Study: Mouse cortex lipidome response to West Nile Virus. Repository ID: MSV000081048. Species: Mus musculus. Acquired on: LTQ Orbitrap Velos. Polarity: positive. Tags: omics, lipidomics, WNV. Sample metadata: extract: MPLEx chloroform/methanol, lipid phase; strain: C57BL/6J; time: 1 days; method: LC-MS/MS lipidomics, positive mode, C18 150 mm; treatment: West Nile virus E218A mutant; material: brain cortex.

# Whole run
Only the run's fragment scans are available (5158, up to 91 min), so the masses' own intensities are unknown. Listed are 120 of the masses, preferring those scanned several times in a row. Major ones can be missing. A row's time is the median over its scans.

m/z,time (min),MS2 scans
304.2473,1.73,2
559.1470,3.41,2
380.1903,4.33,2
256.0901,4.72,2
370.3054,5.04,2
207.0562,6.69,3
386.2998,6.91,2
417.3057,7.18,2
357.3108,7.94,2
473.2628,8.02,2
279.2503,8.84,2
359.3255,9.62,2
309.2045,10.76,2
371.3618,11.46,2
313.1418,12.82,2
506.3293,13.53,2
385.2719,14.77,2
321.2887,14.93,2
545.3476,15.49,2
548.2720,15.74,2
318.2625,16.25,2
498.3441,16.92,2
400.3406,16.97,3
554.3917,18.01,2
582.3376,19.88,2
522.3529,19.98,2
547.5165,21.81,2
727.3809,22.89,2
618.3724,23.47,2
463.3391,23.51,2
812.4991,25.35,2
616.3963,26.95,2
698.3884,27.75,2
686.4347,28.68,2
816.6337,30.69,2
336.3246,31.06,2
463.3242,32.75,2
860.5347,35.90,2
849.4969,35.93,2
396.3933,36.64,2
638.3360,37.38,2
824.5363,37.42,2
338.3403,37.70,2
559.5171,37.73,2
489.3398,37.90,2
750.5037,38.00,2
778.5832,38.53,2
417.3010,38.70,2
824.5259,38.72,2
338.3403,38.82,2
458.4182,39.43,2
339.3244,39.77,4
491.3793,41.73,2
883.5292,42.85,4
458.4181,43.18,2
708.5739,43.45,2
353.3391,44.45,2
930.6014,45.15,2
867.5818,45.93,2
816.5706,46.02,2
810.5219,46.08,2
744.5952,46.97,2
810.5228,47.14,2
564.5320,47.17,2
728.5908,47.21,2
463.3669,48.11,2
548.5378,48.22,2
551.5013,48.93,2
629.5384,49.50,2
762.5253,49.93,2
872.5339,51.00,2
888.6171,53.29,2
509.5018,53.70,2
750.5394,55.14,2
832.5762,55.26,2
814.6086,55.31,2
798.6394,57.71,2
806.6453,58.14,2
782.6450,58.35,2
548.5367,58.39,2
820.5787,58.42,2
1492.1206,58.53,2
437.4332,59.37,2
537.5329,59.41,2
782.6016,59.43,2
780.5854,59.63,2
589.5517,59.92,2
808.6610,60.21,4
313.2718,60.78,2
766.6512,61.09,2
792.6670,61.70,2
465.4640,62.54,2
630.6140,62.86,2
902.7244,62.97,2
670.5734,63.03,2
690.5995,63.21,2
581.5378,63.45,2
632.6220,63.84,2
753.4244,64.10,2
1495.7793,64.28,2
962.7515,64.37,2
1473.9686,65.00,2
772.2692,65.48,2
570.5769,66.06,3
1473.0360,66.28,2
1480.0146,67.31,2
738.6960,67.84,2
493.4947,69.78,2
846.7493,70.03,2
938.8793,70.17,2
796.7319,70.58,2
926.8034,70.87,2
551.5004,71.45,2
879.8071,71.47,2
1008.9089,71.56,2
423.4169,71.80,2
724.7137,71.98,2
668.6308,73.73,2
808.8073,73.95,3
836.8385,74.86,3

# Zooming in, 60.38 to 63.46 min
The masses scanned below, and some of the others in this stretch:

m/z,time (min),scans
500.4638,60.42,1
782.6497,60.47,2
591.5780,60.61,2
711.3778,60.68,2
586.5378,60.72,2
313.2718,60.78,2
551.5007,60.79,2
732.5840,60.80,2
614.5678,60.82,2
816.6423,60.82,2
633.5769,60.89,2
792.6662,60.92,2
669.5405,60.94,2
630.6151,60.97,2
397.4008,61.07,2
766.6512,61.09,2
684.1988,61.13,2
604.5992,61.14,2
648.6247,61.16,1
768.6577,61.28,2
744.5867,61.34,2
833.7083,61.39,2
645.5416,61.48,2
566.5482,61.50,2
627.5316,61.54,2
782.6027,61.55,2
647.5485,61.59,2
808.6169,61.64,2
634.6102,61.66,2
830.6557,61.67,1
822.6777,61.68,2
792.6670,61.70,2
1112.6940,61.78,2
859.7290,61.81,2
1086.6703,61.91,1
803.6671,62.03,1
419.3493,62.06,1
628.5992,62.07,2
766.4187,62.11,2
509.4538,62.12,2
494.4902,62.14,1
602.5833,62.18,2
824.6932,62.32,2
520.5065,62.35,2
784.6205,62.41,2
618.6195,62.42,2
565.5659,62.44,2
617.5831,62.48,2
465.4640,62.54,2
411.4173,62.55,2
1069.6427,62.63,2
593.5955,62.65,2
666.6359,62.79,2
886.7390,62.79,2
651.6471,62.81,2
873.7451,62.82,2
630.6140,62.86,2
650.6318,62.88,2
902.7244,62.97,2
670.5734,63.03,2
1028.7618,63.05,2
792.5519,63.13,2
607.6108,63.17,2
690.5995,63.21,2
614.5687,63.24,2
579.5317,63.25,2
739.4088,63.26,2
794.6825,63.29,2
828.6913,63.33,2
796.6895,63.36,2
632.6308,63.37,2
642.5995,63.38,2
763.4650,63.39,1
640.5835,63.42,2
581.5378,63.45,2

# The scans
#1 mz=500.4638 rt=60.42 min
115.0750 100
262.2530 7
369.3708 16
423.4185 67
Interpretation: The ion is C30H62NO4+.
Peak assignments: 423.4185: C28H55O2+ | 369.3708: C24H49O2+ | 262.2530: C18H32N+ | 115.0750: C6H11O2+

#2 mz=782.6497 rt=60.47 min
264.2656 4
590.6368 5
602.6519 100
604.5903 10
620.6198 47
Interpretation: The ion is C46H88NO8+. This scan alone may not settle the call.

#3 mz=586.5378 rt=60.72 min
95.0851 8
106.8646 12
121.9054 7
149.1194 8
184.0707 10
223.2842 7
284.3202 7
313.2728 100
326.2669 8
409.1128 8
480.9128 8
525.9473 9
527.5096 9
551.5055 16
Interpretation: DG 16:0_16:0, C35H68O5, [M+NH4]+; diacylglycerol by its class-specific fragments.
Peak assignments: 313.2728: C19H37O3+ | 95.0851: C7H11+

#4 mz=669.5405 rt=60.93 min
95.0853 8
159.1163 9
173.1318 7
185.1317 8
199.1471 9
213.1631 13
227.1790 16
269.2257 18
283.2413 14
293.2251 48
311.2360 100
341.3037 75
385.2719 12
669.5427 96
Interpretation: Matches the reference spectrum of DG 18:0_22:6: C43H72O5, ion [M+H]+. (diacylglycerol).
Peak assignments: 669.5427: C43H73O5+ precursor | 385.2719: C25H37O3+ | 341.3037: C21H41O3+ | 311.2360: C22H31O+ | 293.2251: C22H29+ | 283.2413: C21H31+ | 269.2257: C20H29+ | 227.1790: C17H23+ | 213.1631: C16H21+ | 199.1471: C15H19+ | 185.1317: C14H17+ | 173.1318: C13H17+ | 159.1163: C12H15+ | 95.0853: C7H11+

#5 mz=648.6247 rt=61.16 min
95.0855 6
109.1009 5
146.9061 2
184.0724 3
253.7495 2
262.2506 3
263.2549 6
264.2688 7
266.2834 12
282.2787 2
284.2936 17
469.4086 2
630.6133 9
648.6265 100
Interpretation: [M+H]+ of Cer 42:2;O2, C42H81NO3 (rule-based lipid annotation).
Peak assignments: 648.6265: C42H82NO3+ precursor | 284.2936: C18H38NO+ | 282.2787: C18H36NO+ | 266.2834: C18H36N+ | 264.2688: C18H34N+ | 109.1009: C8H13+ | 95.0855: C7H11+

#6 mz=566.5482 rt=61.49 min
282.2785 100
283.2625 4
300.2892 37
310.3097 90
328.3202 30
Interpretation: Likely formula C36H71NO3 ([M+H]+, ion C36H72NO3+). Likely class: Fatty Acyls.
Possible structures for C36H71NO3 [M+H]+ (probability): 6% N-hexadecanoyl-N-(2-hydroxyethyl)octadecanamide, CCCCCCCCCCCCCCCCCC(=O)N(CCO)C(=O)CCCCCCCCCCCCCCC | 3% CCCCCCCCCCCCCCCCCC(=O)NCCOC(=O)CCCCCCCCCCCCCCC (in silico) | 3% CCCCCCCCCCCCCCCCCC(=O)OCCNC(=O)CCCCCCCCCCCCCCC (in silico) | 88% other
Peak assignments: 328.3202: C20H42NO2+ | 310.3097: C20H40NO+ | 300.2892: C18H38NO2+ | 283.2625: C18H35O2+ | 282.2785: C18H36NO+

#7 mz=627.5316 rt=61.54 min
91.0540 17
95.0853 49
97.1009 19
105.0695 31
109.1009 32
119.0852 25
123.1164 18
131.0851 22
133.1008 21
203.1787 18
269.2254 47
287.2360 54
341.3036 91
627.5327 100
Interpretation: Likely formula C41H72O5 ([M+H-H2O]+, ion C41H71O4+). Likely class: Glycerolipids.
Peak assignments: 627.5327: C41H71O4+ precursor | 341.3036: C21H41O3+ | 287.2360: C20H31O+ | 269.2254: C20H29+ | 203.1787: C15H23+ | 133.1008: C10H13+ | 131.0851: C10H11+ | 123.1164: C9H15+ | 119.0852: C9H11+ | 109.1009: C8H13+ | 105.0695: C8H9+ | 97.1009: C7H13+ | 95.0853: C7H11+ | 91.0540: C7H7+

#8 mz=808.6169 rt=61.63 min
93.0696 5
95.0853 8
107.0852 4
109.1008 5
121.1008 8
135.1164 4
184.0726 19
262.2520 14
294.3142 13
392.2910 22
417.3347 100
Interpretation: The ion is C47H87NO7P+. Likely class: Glycerophospholipids.
Peak assignments: 417.3347: C27H45O3+ | 392.2910: C20H43NO4P+ | 294.3142: C20H40N+ | 262.2520: C18H32N+ | 184.0726: C5H15NO4P+ | 135.1164: C10H15+ | 121.1008: C9H13+ | 109.1008: C8H13+ | 107.0852: C8H11+ | 95.0853: C7H11+ | 93.0696: C7H9+

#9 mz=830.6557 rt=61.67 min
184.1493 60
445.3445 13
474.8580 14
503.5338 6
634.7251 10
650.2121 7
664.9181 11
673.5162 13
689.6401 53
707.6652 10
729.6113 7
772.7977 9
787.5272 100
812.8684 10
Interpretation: Level 3: PE 42:1 | C47H92NO8P | [M+H]+.
Peak assignments: 729.6113: C43H86O6P+ | 689.6401: C45H85O4+ | 673.5162: C38H74O7P+

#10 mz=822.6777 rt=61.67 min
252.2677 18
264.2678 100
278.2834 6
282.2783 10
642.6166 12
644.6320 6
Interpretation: The fragments point to hexosylceramide: HexCer 18:1;O2/25:2, C49H91NO8, [M+H]+. Double-bond positions are not determined.
Peak assignments: 644.6320: C43H82NO2+ | 642.6166: C43H80NO2+ | 282.2783: C18H36NO+ | 278.2834: C19H36N+ | 264.2678: C18H34N+ | 252.2677: C17H34N+

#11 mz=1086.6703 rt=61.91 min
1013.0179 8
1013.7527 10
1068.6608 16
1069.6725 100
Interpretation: Tentative composition C61H92N5O12+. Likely class: Carboxylic acids and derivatives.
Possible structures for C61H91N5O12 [M+H]+ (probability): 39% Sanglifehrin D, CCC1CC(C)C2(NC1=O)OC(CC(O)C(C)CCC=CC=C(C)C1CC=CC=CC(O)C(C)C3OC(C)(OC)CCC3C(=O)NC(C(C)C)C(=O)NC(Cc3cccc(O)c3)C(=O)N3CCCC(N3)C(=O)O1)C(C)C=C2C | 61% other
Peak assignments: 1069.6725: C61H91N5O11+• | 1068.6608: C61H90N5O11+

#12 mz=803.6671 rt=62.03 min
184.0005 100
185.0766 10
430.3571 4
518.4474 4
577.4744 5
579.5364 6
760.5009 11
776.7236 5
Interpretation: Tentatively the lipid PC O-38:1 (C46H92NO7P, [M+H]+). What was isolated is the M+1 isotope of that ion.

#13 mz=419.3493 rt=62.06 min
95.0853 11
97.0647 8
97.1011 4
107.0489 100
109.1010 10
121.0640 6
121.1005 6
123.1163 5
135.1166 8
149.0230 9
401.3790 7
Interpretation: Likely formula C27H46O3 ([M+H]+, ion C27H47O3+).
Possible structures for C27H46O3 [M+H]+ (probability): 33% octadecyl 3-(4-hydroxyphenyl)propanoate, CCCCCCCCCCCCCCCCCCOC(=O)CCc1ccc(O)cc1 | 3% 21-(4-hydroxyphenyl)henicosanoic acid, O=C(O)CCCCCCCCCCCCCCCCCCCCc1ccc(O)cc1 | 3% 3-(4-octadecoxyphenyl)propanoic acid, CCCCCCCCCCCCCCCCCCOc1ccc(CCC(=O)O)cc1 | 61% other
Peak assignments: 135.1166: C10H15+ | 123.1163: C9H15+ | 121.1005: C9H13+ | 121.0640: C8H9O+ | 109.1010: C8H13+ | 107.0489: C7H7O+ | 97.1011: C7H13+ | 97.0647: C6H9O+ | 95.0853: C7H11+

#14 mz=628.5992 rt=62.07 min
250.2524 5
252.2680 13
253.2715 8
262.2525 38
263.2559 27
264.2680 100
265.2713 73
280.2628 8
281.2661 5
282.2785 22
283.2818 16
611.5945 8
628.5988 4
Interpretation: Level 3: Cer 42:3;O2 | C42H79NO3 | [M+H-H2O]+.
Peak assignments: 628.5988: C42H78NO2+ precursor | 282.2785: C18H36NO+ | 280.2628: C18H34NO+ | 264.2680: C18H34N+ | 262.2525: C18H32N+ | 252.2680: C17H34N+ | 250.2524: C17H32N+

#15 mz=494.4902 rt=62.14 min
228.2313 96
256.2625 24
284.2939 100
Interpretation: The ion is C32H64NO2+.
Possible structures for C32H63NO2 [M+H]+ (probability): 7% CCCCCCCCCCCCCCCCCC(=O)NC(=O)CCCCCCCCCCCCC (in silico) | 6% CCCCCCCCCCCCCC=CC(O)C(C)NC(=O)CCCCCCCCCCCCC (in silico) | 87% other
Peak assignments: 284.2939: C18H38NO+ | 256.2625: C16H34NO+ | 228.2313: C14H30NO+

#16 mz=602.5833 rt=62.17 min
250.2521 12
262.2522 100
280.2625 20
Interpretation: The ion is C40H76NO2+. Likely class: Fatty Acyls.
Peak assignments: 280.2625: C18H34NO+ | 262.2522: C18H32N+ | 250.2521: C17H32N+

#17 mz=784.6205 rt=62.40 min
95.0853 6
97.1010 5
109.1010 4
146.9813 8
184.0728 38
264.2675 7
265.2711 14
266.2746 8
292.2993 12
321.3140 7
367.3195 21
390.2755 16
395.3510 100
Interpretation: Likely formula C45H86NO7P ([M+H]+, ion C45H87NO7P+).
Peak assignments: 395.3510: C25H47O3+ | 390.2755: C20H41NO4P+ | 367.3195: C23H43O3+ | 321.3140: C22H41O+ | 292.2993: C20H38N+ | 264.2675: C18H34N+ | 184.0728: C5H15NO4P+ | 109.1010: C8H13+ | 97.1010: C7H13+ | 95.0853: C7H11+

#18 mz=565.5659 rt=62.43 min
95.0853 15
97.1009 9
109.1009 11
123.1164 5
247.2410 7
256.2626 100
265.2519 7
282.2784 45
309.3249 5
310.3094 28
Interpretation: Likely formula C36H72N2O2 ([M+H]+, ion C36H73N2O2+).
Possible structures for C36H72N2O2 [M+H]+ (probability): 17% CCCCCCCCCCCCCCCCCC(=O)NC(C)NC(=O)CCCCCCCCCCCCCCC (in silico) | 5% N-[1-(hexadecanoylamino)butyl]hexadecanamide, CCCCCCCCCCCCCCCC(=O)NC(CCC)NC(=O)CCCCCCCCCCCCCCC | 78% other
Peak assignments: 310.3094: C20H40NO+ | 309.3249: C20H41N2+ | 282.2784: C18H36NO+ | 265.2519: C18H33O+ | 256.2626: C16H34NO+ | 247.2410: C18H31+ | 123.1164: C9H15+ | 109.1009: C8H13+ | 97.1009: C7H13+ | 95.0853: C7H11+

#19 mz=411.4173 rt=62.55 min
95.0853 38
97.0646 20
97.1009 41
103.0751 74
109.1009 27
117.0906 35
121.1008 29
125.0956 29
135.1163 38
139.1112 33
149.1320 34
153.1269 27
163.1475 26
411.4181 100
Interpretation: Likely formula C27H54O2 ([M+H]+, ion C27H55O2+).
Possible structures for C27H54O2 [M+H]+ (probability): 33% Methyl hexacosanoate, CCCCCCCCCCCCCCCCCCCCCCCCCC(=O)OC | 3% 3-methylbutyl docosanoate, CCCCCCCCCCCCCCCCCCCCCC(=O)OCCC(C)C | 64% other
Peak assignments: 411.4181: C27H55O2+ precursor | 163.1475: C12H19+ | 153.1269: C10H17O+ | 149.1320: C11H17+ | 139.1112: C9H15O+ | 135.1163: C10H15+ | 125.0956: C8H13O+ | 121.1008: C9H13+ | 117.0906: C6H13O2+ | 109.1009: C8H13+ | 103.0751: C5H11O2+ | 97.1009: C7H13+ | 97.0646: C6H9O+ | 95.0853: C7H11+

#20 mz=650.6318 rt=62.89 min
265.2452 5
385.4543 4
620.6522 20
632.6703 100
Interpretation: Reads as inorganic or metal-containing ion. This scan alone may not settle the call.

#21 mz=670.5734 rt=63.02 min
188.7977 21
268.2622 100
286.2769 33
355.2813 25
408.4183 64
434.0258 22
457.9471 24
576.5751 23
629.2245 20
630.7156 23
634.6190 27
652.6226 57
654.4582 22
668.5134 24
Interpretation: Tentative composition C43H76NO4+.

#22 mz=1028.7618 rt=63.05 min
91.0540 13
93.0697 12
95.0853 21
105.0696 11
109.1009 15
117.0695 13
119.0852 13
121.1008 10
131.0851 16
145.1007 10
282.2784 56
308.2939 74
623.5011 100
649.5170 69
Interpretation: Low-mass fragments fit 145.1007 C11H13+, 131.0851 C10H11+, 121.1008 C9H13+, 119.0852 C9H11+, 117.0695 C9H9+, 109.1009 C8H13+, 105.0696 C8H9+, 95.0853 C7H11+, 93.0697 C7H9+, 91.0540 C7H7+.

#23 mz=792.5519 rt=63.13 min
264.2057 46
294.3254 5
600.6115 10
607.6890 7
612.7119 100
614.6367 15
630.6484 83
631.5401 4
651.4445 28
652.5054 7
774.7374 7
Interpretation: The ion is C45H79NO8P+. This scan alone may not settle the call. Some main peaks are unassigned, so the spectrum may be mixed.

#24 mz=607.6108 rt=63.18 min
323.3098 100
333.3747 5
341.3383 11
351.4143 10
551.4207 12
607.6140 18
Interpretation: The ion is C39H79N2O2+. This scan alone may not settle the call. Some main peaks are unassigned, so the spectrum may be mixed.

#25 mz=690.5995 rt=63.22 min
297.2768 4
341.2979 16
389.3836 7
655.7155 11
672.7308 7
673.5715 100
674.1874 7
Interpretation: Tentative composition C43H80NO5+.
Peak assignments: 673.5715: C43H77O5+ | 297.2768: C19H37O2+

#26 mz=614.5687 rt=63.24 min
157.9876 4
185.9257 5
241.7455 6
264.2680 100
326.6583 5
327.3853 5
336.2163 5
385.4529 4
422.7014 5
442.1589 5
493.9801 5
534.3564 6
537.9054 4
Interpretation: Tentative composition C37H76NO5+.
Peak assignments: 264.2680: C18H34N+

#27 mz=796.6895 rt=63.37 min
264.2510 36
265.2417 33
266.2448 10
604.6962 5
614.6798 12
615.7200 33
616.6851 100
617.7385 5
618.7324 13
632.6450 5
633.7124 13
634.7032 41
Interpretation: Tentative composition C48H92NO7+. What was isolated is the M+2 isotope of that ion.

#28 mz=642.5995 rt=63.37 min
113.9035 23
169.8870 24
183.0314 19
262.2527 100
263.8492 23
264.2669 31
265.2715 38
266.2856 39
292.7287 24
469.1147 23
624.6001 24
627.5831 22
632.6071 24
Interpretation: Tentatively the lipid Cer 39:0;O4 (C39H79NO5, [M+H]+).

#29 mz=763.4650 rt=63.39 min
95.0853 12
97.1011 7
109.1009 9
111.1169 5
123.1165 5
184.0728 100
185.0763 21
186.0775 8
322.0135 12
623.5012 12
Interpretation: Low-mass fragments fit 123.1165 C9H15+, 109.1009 C8H13+, 97.1011 C7H13+, 95.0853 C7H11+.

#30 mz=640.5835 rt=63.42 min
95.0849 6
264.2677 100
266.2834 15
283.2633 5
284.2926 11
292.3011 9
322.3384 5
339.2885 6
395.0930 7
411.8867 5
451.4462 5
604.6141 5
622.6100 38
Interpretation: Tentative composition C39H78NO5+. This scan alone may not settle the call.
Peak assignments: 339.2885: C21H39O3+ | 283.2633: C18H35O2+ | 266.2834: C18H36N+ | 264.2677: C18H34N+ | 95.0849: C7H11+

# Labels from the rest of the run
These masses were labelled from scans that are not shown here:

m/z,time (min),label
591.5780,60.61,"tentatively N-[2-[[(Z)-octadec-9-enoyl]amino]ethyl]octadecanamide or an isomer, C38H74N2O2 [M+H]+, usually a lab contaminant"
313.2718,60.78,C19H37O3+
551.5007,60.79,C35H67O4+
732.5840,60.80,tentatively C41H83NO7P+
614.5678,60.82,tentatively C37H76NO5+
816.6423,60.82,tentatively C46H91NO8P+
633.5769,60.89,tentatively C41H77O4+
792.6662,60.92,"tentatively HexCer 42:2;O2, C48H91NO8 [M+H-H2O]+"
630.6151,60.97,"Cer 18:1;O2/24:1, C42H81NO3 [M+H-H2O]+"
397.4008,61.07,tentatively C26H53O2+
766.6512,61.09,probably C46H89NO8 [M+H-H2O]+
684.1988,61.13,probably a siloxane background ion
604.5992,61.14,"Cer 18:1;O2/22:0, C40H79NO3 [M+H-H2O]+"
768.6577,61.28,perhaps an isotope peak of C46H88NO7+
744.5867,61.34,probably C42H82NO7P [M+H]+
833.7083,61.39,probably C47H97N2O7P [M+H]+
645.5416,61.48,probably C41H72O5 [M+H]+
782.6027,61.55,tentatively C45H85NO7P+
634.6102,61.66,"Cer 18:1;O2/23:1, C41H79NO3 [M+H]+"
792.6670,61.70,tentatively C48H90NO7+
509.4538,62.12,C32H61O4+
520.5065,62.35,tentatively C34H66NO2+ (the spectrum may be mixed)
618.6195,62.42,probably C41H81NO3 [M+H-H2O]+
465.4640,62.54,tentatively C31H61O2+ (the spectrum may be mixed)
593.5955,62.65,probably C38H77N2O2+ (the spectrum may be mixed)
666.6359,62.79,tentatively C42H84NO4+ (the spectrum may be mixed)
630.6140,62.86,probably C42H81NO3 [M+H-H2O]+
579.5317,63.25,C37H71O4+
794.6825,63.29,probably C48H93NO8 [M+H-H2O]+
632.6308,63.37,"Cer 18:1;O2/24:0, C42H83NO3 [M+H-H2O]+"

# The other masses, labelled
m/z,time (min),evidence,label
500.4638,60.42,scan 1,C30H62NO4+
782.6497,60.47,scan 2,probably C46H88NO8+
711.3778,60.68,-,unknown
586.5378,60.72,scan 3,"DG 16:0_16:0, C35H68O5 [M+NH4]+"
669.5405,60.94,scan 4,"putatively DG 18:0_22:6, C43H72O5 [M+H]+"
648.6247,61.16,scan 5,"Cer 42:2;O2, C42H81NO3 [M+H]+"
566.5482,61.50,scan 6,probably C36H71NO3 [M+H]+
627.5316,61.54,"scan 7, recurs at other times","probably C41H72O5 [M+H-H2O]+ (perhaps background, or a peak's tail)"
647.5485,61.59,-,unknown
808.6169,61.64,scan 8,C47H87NO7P+
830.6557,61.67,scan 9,"PE 42:1, C47H92NO8P [M+H]+"
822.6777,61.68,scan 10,"HexCer 18:1;O2/25:2, C49H91NO8 [M+H]+"
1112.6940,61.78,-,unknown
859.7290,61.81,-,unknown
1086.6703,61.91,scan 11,tentatively C61H92N5O12+
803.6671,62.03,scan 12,perhaps an isotope peak of C46H93NO7P+
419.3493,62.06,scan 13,probably C27H46O3 [M+H]+
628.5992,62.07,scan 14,"Cer 42:3;O2, C42H79NO3 [M+H-H2O]+"
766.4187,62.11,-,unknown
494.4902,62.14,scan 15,C32H64NO2+
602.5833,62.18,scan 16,C40H76NO2+
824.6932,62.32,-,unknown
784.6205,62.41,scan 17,probably C45H86NO7P [M+H]+
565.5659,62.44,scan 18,probably C36H72N2O2 [M+H]+
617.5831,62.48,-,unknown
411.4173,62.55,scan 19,probably C27H54O2 [M+H]+
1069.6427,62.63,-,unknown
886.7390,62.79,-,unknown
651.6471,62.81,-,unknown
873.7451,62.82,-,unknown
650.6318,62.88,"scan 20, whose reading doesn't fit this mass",unknown
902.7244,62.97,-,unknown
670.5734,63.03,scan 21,tentatively C43H76NO4+
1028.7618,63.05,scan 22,unknown
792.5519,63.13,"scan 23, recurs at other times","probably C45H79NO8P+ (the spectrum may be mixed) (perhaps background, or a peak's tail)"
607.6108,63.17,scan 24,probably C39H79N2O2+ (the spectrum may be mixed)
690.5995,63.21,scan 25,tentatively C43H80NO5+
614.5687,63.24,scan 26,tentatively C37H76NO5+
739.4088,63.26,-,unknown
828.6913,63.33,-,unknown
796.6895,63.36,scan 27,perhaps an isotope peak of C48H92NO7+
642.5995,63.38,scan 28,"tentatively Cer 39:0;O4, C39H79NO5 [M+H]+"
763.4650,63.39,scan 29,unknown
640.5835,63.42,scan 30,tentatively C39H78NO5+
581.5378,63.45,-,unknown